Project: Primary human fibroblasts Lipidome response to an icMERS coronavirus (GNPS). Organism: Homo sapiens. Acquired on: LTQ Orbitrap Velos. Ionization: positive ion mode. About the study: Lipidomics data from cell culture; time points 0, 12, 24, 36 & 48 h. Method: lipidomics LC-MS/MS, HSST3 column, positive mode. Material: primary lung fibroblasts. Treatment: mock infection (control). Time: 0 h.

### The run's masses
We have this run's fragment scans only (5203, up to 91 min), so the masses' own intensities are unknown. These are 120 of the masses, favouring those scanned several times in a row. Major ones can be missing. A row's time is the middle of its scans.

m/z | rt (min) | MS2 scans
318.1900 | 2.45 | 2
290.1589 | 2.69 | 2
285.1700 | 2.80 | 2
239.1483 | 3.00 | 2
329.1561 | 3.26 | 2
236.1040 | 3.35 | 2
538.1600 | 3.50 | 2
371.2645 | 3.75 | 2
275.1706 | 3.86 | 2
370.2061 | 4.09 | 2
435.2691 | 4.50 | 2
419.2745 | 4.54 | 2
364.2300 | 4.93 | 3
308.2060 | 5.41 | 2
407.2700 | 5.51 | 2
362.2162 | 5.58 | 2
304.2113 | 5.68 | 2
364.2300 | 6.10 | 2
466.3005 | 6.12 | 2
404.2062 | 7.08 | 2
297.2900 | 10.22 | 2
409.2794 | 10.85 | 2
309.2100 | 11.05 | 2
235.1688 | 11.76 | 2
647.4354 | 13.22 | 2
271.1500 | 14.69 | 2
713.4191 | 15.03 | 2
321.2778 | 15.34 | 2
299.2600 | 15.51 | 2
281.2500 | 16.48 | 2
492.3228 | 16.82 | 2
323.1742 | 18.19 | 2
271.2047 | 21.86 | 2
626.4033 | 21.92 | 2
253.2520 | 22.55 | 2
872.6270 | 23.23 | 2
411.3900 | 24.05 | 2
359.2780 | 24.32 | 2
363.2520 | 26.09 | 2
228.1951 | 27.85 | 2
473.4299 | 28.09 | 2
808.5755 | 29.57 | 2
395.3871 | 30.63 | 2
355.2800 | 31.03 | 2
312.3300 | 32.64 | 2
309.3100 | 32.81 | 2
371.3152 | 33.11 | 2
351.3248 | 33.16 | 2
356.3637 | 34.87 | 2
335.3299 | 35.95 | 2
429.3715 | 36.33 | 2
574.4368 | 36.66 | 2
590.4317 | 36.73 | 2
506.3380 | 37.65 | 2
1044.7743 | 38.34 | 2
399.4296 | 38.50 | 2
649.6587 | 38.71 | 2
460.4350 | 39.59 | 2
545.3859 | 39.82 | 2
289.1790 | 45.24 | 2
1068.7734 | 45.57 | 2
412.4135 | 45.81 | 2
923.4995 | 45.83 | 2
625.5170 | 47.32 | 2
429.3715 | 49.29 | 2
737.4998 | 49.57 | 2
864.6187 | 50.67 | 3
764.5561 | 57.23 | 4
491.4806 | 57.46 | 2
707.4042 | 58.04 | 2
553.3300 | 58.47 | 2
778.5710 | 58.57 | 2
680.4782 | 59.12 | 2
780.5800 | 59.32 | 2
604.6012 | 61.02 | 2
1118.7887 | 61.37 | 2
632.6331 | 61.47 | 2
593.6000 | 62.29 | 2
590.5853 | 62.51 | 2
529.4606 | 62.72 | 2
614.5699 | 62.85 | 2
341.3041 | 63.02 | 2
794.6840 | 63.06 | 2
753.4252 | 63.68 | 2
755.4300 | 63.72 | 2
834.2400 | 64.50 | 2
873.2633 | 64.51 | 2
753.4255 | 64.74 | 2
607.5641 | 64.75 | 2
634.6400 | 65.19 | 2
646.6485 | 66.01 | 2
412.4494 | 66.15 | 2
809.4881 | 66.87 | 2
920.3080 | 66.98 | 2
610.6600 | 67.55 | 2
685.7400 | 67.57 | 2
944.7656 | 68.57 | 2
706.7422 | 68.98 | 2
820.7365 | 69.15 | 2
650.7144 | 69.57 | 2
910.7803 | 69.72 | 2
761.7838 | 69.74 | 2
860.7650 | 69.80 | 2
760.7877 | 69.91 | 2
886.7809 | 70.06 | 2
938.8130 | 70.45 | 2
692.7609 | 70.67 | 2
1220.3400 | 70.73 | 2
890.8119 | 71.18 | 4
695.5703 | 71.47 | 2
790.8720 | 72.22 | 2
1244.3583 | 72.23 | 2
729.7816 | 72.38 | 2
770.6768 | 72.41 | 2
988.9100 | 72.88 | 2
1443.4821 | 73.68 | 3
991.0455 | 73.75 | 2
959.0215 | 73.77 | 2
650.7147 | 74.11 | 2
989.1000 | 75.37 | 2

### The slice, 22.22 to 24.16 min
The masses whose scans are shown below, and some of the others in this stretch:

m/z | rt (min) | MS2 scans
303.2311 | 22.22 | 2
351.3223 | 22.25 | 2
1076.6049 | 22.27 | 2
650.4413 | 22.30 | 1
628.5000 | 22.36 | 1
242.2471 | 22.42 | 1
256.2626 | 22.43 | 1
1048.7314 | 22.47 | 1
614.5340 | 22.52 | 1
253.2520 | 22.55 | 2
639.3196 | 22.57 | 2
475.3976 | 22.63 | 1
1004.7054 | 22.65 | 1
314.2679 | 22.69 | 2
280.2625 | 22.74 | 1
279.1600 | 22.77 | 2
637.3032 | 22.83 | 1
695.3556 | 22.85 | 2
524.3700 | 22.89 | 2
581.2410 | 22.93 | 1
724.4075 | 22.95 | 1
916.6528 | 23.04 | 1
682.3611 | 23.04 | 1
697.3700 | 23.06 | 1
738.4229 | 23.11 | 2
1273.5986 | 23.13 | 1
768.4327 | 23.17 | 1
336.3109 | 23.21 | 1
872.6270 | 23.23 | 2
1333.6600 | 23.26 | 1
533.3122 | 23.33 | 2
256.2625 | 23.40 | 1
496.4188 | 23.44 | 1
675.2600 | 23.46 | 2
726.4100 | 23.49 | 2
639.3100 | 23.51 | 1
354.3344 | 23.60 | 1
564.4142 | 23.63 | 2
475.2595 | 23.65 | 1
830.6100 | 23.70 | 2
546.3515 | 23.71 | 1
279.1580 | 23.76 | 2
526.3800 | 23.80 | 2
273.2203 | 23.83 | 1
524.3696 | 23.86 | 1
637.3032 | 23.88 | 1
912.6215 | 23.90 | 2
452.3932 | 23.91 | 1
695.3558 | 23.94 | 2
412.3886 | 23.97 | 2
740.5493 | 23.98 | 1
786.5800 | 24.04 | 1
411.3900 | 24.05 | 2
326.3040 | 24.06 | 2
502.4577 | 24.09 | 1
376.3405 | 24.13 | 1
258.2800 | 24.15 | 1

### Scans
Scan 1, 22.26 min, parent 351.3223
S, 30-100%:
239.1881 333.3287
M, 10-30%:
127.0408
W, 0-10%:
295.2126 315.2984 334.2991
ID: Best ion formula, uncertain: C19H39N6+. A better scan would help confirm this. Some main peaks are unassigned, so the spectrum may be mixed.

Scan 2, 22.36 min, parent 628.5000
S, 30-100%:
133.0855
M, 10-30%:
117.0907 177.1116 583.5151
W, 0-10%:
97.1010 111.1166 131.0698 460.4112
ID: Likely formula C32H66O10 ([M+NH4]+, ion C32H70NO10+). Confidence 0.99. Likely class: Organooxygen compounds.
Assigned peaks: 177.1116 = C8H17O4+ | 133.0855 = C6H13O3+ | 117.0907 = C6H13O2+ | 111.1166 = C8H15+ | 97.1010 = C7H13+

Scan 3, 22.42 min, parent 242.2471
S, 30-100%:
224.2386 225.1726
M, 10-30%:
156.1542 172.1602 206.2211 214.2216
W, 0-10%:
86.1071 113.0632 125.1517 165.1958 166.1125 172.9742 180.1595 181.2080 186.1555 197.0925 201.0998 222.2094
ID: Best ion formula, uncertain: C15H32NO+. Some main peaks are unassigned, so the spectrum may be mixed.

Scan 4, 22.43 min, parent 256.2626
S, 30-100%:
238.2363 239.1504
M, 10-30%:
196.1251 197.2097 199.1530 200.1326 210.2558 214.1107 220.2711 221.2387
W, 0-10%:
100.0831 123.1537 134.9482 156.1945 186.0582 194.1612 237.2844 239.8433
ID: Best ion formula, uncertain: C16H34NO+. Some main peaks are unassigned, so the spectrum may be mixed.

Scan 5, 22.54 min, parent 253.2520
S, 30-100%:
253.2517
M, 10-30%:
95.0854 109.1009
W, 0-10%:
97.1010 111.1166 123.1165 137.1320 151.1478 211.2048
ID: The ion is C17H33O+. Confidence 1.00.
Ranked candidates for C17H34O2 [M+H-H2O]+: 1-hydroxyheptadecan-4-one, CCCCCCCCCCCCCC(=O)CCCO (0.11) | 2-hydroxyheptadecan-4-one, CCCCCCCCCCCCCC(=O)CC(C)O (0.09) | 4-hydroxyheptadecan-6-one, CCCCCCCCCCCC(=O)CC(O)CCC (0.09) | FA 17:0, CCCCCCCCCCCCCCCCC(=O)O (0.05) | none of these (0.66)
Assigned peaks: 253.2517 = precursor | 151.1478 = C11H19+ (C6H14O lost) | 137.1320 = C10H17+ (C7H16O lost) | 123.1165 = C9H15+ (C8H18O lost) | 111.1166 = C8H15+ (C9H18O lost) | 109.1009 = C8H13+ (C9H20O lost) | 97.1010 = C7H13+ (C10H20O lost) | 95.0854 = C7H11+ (C10H22O lost)

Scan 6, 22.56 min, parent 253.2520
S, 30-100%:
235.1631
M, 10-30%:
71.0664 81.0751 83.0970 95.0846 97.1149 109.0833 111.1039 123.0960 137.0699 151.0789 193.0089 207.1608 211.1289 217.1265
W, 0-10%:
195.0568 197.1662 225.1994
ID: The ion is C17H33O+. A better scan would help confirm this. Some main peaks are unassigned, so the spectrum may be mixed.

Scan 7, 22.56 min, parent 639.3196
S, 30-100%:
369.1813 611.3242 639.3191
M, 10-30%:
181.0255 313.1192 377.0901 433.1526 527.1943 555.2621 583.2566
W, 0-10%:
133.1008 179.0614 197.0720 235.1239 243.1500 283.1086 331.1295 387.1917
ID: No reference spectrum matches. Candidate ion formulas, none certain: C33H53O8P2+, score 0.39. Precursor loses CO to 611.3242, C4H8 to 583.2566. Low-mass fragments fit 133.1008 C10H13+.

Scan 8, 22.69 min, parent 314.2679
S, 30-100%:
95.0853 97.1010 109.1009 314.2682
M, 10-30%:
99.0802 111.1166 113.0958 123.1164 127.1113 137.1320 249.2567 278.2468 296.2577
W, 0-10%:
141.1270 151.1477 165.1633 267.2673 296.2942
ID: Likely formula C18H35NO3 ([M+H]+, ion C18H36NO3+). Confidence 0.82.
Assigned peaks: 314.2682 = precursor | 296.2577 = C18H34NO2+ (H2O lost) | 278.2468 = C18H32NO+ (2 H2O lost) | 165.1633 = C12H21+ (C6H15NO3 lost) | 151.1477 = C11H19+ (C7H17NO3 lost) | 141.1270 = C9H17O+ (C9H19NO2 lost) | 137.1320 = C10H17+ (C8H19NO3 lost) | 127.1113 = C8H15O+ (C10H21NO2 lost) | 123.1164 = C9H15+ (C9H21NO3 lost) | 113.0958 = C7H13O+ | 111.1166 = C8H15+ | 109.1009 = C8H13+ | 99.0802 = C6H11O+ | 97.1010 = C7H13+ | 95.0853 = C7H11+

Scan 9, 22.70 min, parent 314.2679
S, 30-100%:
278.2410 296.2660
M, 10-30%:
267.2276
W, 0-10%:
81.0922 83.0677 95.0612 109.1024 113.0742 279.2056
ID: Best ion formula, uncertain: C18H36NO3+. Some main peaks are unassigned, so the spectrum may be mixed.

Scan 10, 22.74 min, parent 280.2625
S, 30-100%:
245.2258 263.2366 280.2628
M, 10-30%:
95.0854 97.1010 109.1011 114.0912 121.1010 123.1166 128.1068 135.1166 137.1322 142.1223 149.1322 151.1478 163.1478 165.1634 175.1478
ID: A weak lead: FA 18:2 amide, C18H33NO, [M+H]+. Confidence 0.51.
Assigned peaks: 280.2628 = precursor | 263.2366 = C18H31O+ (NH3 lost) | 245.2258 = C18H29+ (H2O + NH3 lost) | 165.1634 = C12H21+ (C6H13NO lost) | 163.1478 = C12H19+ (C6H15NO lost) | 151.1478 = C11H19+ (C7H15NO lost) | 149.1322 = C11H17+ (C7H17NO lost) | 142.1223 = C8H16NO+ (C10H18 lost) | 137.1322 = C10H17+ (C8H17NO lost) | 135.1166 = C10H15+ (C8H19NO lost) | 128.1068 = C7H14NO+ (C11H20 lost) | 123.1166 = C9H15+ (C9H19NO lost) | 121.1010 = C9H13+ (C9H21NO lost) | 114.0912 = C6H12NO+ (C12H22 lost) | 109.1011 = C8H13+ (C10H21NO lost) | 97.1010 = C7H13+ (C11H21NO lost) | 95.0854 = C7H11+ (C11H23NO lost)

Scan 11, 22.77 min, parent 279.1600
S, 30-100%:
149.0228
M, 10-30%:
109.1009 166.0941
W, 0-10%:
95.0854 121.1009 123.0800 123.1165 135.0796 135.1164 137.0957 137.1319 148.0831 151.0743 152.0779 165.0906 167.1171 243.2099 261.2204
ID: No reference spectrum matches. Candidate ion formulas, none certain: C13H27O4S+, score 0.11. Low-mass fragments fit 137.1319 C10H17+, 135.1164 C10H15+, 123.1165 C9H15+, 121.1009 C9H13+, 109.1009 C8H13+, 95.0854 C7H11+.

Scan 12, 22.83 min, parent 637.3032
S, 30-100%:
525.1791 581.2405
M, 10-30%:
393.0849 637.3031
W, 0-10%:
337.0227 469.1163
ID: Best ion formula, uncertain: C33H51O8P2+. This ion alone may not settle the call. Confidence 0.58.
Assigned peaks: 637.3031 = precursor | 581.2405 = C29H43O8P2+ (C4H8 lost) | 525.1791 = C25H35O8P2+ (C8H16 lost) | 469.1163 = C21H27O8P2+ (C12H24 lost) | 393.0849 = C15H23O8P2+ | 337.0227 = C11H15O8P2+

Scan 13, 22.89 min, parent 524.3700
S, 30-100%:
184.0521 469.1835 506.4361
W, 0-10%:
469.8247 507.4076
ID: The ion is C26H55NO7P+. Some main peaks are unassigned, so the spectrum may be mixed.

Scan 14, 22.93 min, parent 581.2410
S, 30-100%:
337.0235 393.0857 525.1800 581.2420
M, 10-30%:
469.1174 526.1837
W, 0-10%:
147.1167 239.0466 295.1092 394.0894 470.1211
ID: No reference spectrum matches. No formula scored well. Precursor loses C4H8 to 525.1800. Low-mass fragments fit 147.1167 C11H15+.

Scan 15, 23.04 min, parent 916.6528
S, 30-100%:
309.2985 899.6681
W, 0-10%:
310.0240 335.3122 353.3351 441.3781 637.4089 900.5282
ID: Best ion formula, uncertain: C46H94NO16+. A better scan would help confirm this. Some main peaks are unassigned, so the spectrum may be mixed.

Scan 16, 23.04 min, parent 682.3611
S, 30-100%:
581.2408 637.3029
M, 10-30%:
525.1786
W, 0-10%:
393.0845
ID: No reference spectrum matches. Candidate ion formulas, none certain: C31H56NO15+, score 0.77. Under C31H56NO15+: fragment formulas: 637.3029 C29H49O15+, 581.2408 C25H41O15+, 525.1786 C21H33O15+, 393.0845 C11H21O15+. Precursor loses C2H7N to 637.3029.

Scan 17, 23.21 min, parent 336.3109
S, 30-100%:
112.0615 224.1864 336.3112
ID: [M+H]+ of C19H37N5; best candidate, uncertain: CC(C)(C)CC(C)(C)Nc1ncnc(NC(C)(C)CC(C)(C)C)n1. Confidence 0.66.
Ranked candidates for C19H37N5 [M+H]+: CC(C)(C)CC(C)(C)Nc1ncnc(NC(C)(C)CC(C)(C)C)n1 (0.66) | 2-N,4-N-bis(2-ethylhexyl)-1,3,5-triazine-2,4-diamine, CCCCC(CC)CNc1ncnc(NCC(CC)CCCC)n1 (0.06) | CCC(C)(C)C(C)(C)Nc1ncnc(NC(C)(C)C(C)(C)CC)n1 (0.05) | none of these (0.23)
Assigned peaks: 336.3112 = precursor | 224.1864 = C11H22N5+ (C8H16 lost)

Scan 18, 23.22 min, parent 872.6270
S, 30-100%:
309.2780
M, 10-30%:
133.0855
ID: Likely formula C44H86O15 ([M+NH4]+, ion C44H90NO15+). Confidence 0.91.
Ranked candidates for C44H86O15 [M+NH4]+: CCCCCCCCC=CCCCCCCCC(=O)OCCOCCOCCOCCOCCOCCOCCOCCOCCOCCOCCOCCOCCO (in silico) (0.20) | none of these (0.80)
Assigned peaks: 309.2780 = C20H37O2+ | 133.0855 = C6H13O3+

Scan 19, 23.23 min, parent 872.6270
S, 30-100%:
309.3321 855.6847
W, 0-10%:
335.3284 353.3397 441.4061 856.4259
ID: The ion is C44H90NO15+. A better scan would help confirm this. Some main peaks are unassigned, so the spectrum may be mixed.

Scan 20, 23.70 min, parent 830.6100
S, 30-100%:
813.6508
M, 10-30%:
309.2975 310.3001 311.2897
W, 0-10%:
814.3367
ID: Best ion formula, uncertain: C42H86NO14+. The selected precursor is its M+2 isotope peak.

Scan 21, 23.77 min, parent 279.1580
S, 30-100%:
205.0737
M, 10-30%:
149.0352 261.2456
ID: The ion is C16H23O4+. A better scan would help confirm this. Some main peaks are unassigned, so the spectrum may be mixed.

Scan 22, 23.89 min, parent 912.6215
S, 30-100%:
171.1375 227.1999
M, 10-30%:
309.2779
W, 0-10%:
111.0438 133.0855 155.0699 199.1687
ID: Best ion formula, uncertain: C46H90NO16+. Confidence 0.57.
Assigned peaks: 309.2779 = C20H37O2+ | 227.1999 = C14H27O2+ | 199.1687 = C12H23O2+ | 171.1375 = C10H19O2+

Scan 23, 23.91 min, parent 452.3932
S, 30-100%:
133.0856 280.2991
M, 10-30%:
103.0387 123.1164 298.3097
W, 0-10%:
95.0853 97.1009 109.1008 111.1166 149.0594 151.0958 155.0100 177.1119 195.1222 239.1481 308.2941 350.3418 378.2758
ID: Best ion formula, uncertain: C24H54NO6+.

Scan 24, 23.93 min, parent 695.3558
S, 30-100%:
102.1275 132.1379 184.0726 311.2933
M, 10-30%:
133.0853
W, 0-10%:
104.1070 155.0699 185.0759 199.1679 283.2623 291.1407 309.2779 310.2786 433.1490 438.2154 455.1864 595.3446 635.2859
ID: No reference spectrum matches. No formula scored well. Low-mass fragments fit 132.1379 C7H18NO+, 102.1275 C6H16N+.

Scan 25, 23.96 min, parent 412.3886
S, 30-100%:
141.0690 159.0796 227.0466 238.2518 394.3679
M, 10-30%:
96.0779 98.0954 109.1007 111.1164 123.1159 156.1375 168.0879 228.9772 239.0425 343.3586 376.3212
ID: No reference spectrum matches. Candidate ion formulas, none certain: C24H50N3O2+, score 0.49. Low-mass fragments fit 141.0690 C11H9+, 123.1159 C9H15+, 111.1164 C8H15+, 109.1007 C8H13+, 98.0954 C6H12N+.

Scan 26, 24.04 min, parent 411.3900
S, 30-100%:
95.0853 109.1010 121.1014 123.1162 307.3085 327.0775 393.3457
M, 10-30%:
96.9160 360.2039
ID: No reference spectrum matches. No formula scored well. Low-mass fragments fit 123.1162 C9H15+, 121.1014 C9H13+, 109.1010 C8H13+, 95.0853 C7H11+.

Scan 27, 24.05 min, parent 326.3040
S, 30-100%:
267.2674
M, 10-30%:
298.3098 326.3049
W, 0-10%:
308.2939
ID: Likely formula C20H39NO2 ([M+H]+, ion C20H40NO2+). Confidence 0.74.
Ranked candidates for C20H39NO2 [M+H]+: N-(2-oxoethyl)octadecanamide, CCCCCCCCCCCCCCCCCC(=O)NCC=O (0.18) | none of these (0.82)
Assigned peaks: 326.3049 = precursor | 308.2939 = C20H38NO+ (H2O lost) | 298.3098 = C19H40NO+ (CO lost) | 267.2674 = C18H35O+ (C2H5NO lost)

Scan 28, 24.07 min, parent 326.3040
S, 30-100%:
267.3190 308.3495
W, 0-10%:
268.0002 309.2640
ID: The ion is C20H40NO2+. Some main peaks are unassigned, so the spectrum may be mixed.

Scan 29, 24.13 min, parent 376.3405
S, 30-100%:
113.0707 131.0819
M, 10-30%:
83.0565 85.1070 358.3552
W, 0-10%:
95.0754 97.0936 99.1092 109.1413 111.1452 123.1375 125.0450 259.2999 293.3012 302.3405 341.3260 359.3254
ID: Best ion formula, uncertain: C21H46NO4+. A better scan would help confirm this. Some main peaks are unassigned, so the spectrum may be mixed.

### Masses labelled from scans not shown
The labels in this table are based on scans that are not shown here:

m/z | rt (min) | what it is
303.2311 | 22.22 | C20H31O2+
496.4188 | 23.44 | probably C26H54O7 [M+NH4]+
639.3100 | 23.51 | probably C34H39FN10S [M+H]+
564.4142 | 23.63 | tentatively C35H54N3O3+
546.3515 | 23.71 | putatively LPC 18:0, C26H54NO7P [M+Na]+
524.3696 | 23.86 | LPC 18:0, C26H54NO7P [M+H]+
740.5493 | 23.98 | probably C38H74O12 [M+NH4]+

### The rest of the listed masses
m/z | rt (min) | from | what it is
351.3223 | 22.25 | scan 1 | tentatively C19H39N6+ (the spectrum may be mixed)
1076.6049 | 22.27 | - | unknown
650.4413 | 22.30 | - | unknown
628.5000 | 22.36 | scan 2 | probably C32H66O10 [M+NH4]+
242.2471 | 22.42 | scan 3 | tentatively C15H32NO+ (the spectrum may be mixed)
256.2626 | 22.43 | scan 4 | tentatively C16H34NO+ (the spectrum may be mixed)
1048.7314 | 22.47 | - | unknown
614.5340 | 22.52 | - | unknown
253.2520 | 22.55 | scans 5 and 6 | C17H33O+
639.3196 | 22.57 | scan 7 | unknown
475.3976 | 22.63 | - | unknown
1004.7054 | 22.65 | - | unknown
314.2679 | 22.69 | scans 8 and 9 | probably C18H35NO3 [M+H]+
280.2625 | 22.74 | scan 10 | tentatively FA 18:2 amide, C18H33NO [M+H]+
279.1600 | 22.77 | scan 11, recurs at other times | unknown (perhaps background, or a peak's tail)
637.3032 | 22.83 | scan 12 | tentatively C33H51O8P2+
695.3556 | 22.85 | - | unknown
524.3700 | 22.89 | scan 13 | probably C26H55NO7P+ (the spectrum may be mixed)
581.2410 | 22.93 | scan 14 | unknown
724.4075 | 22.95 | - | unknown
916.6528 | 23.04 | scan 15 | tentatively C46H94NO16+ (the spectrum may be mixed)
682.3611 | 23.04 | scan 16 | unknown
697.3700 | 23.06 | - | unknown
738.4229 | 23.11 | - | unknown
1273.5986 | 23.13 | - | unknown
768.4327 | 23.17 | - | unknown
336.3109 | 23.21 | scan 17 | tentatively CC(C)(C)CC(C)(C)Nc1ncnc(NC(C)(C)CC(C)(C)C)n1, C19H37N5 [M+H]+, usually a lab contaminant
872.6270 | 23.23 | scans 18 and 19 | probably C44H86O15 [M+NH4]+
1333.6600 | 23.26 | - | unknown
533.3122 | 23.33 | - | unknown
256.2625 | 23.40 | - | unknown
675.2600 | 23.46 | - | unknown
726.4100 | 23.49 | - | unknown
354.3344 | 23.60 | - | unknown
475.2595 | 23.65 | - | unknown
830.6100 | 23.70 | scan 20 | perhaps an isotope peak of C42H86NO14+
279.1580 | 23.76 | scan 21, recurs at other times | probably C16H23O4+ (the spectrum may be mixed) (perhaps background, or a peak's tail)
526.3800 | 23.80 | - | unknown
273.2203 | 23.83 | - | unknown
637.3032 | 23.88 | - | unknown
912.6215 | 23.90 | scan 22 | tentatively C46H90NO16+
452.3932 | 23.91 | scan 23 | tentatively C24H54NO6+
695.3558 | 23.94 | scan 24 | unknown
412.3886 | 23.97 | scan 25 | unknown
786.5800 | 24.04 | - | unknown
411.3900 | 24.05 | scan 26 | unknown
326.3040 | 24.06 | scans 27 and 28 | probably C20H39NO2 [M+H]+
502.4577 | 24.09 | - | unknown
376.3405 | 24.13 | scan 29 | tentatively C21H46NO4+ (the spectrum may be mixed)
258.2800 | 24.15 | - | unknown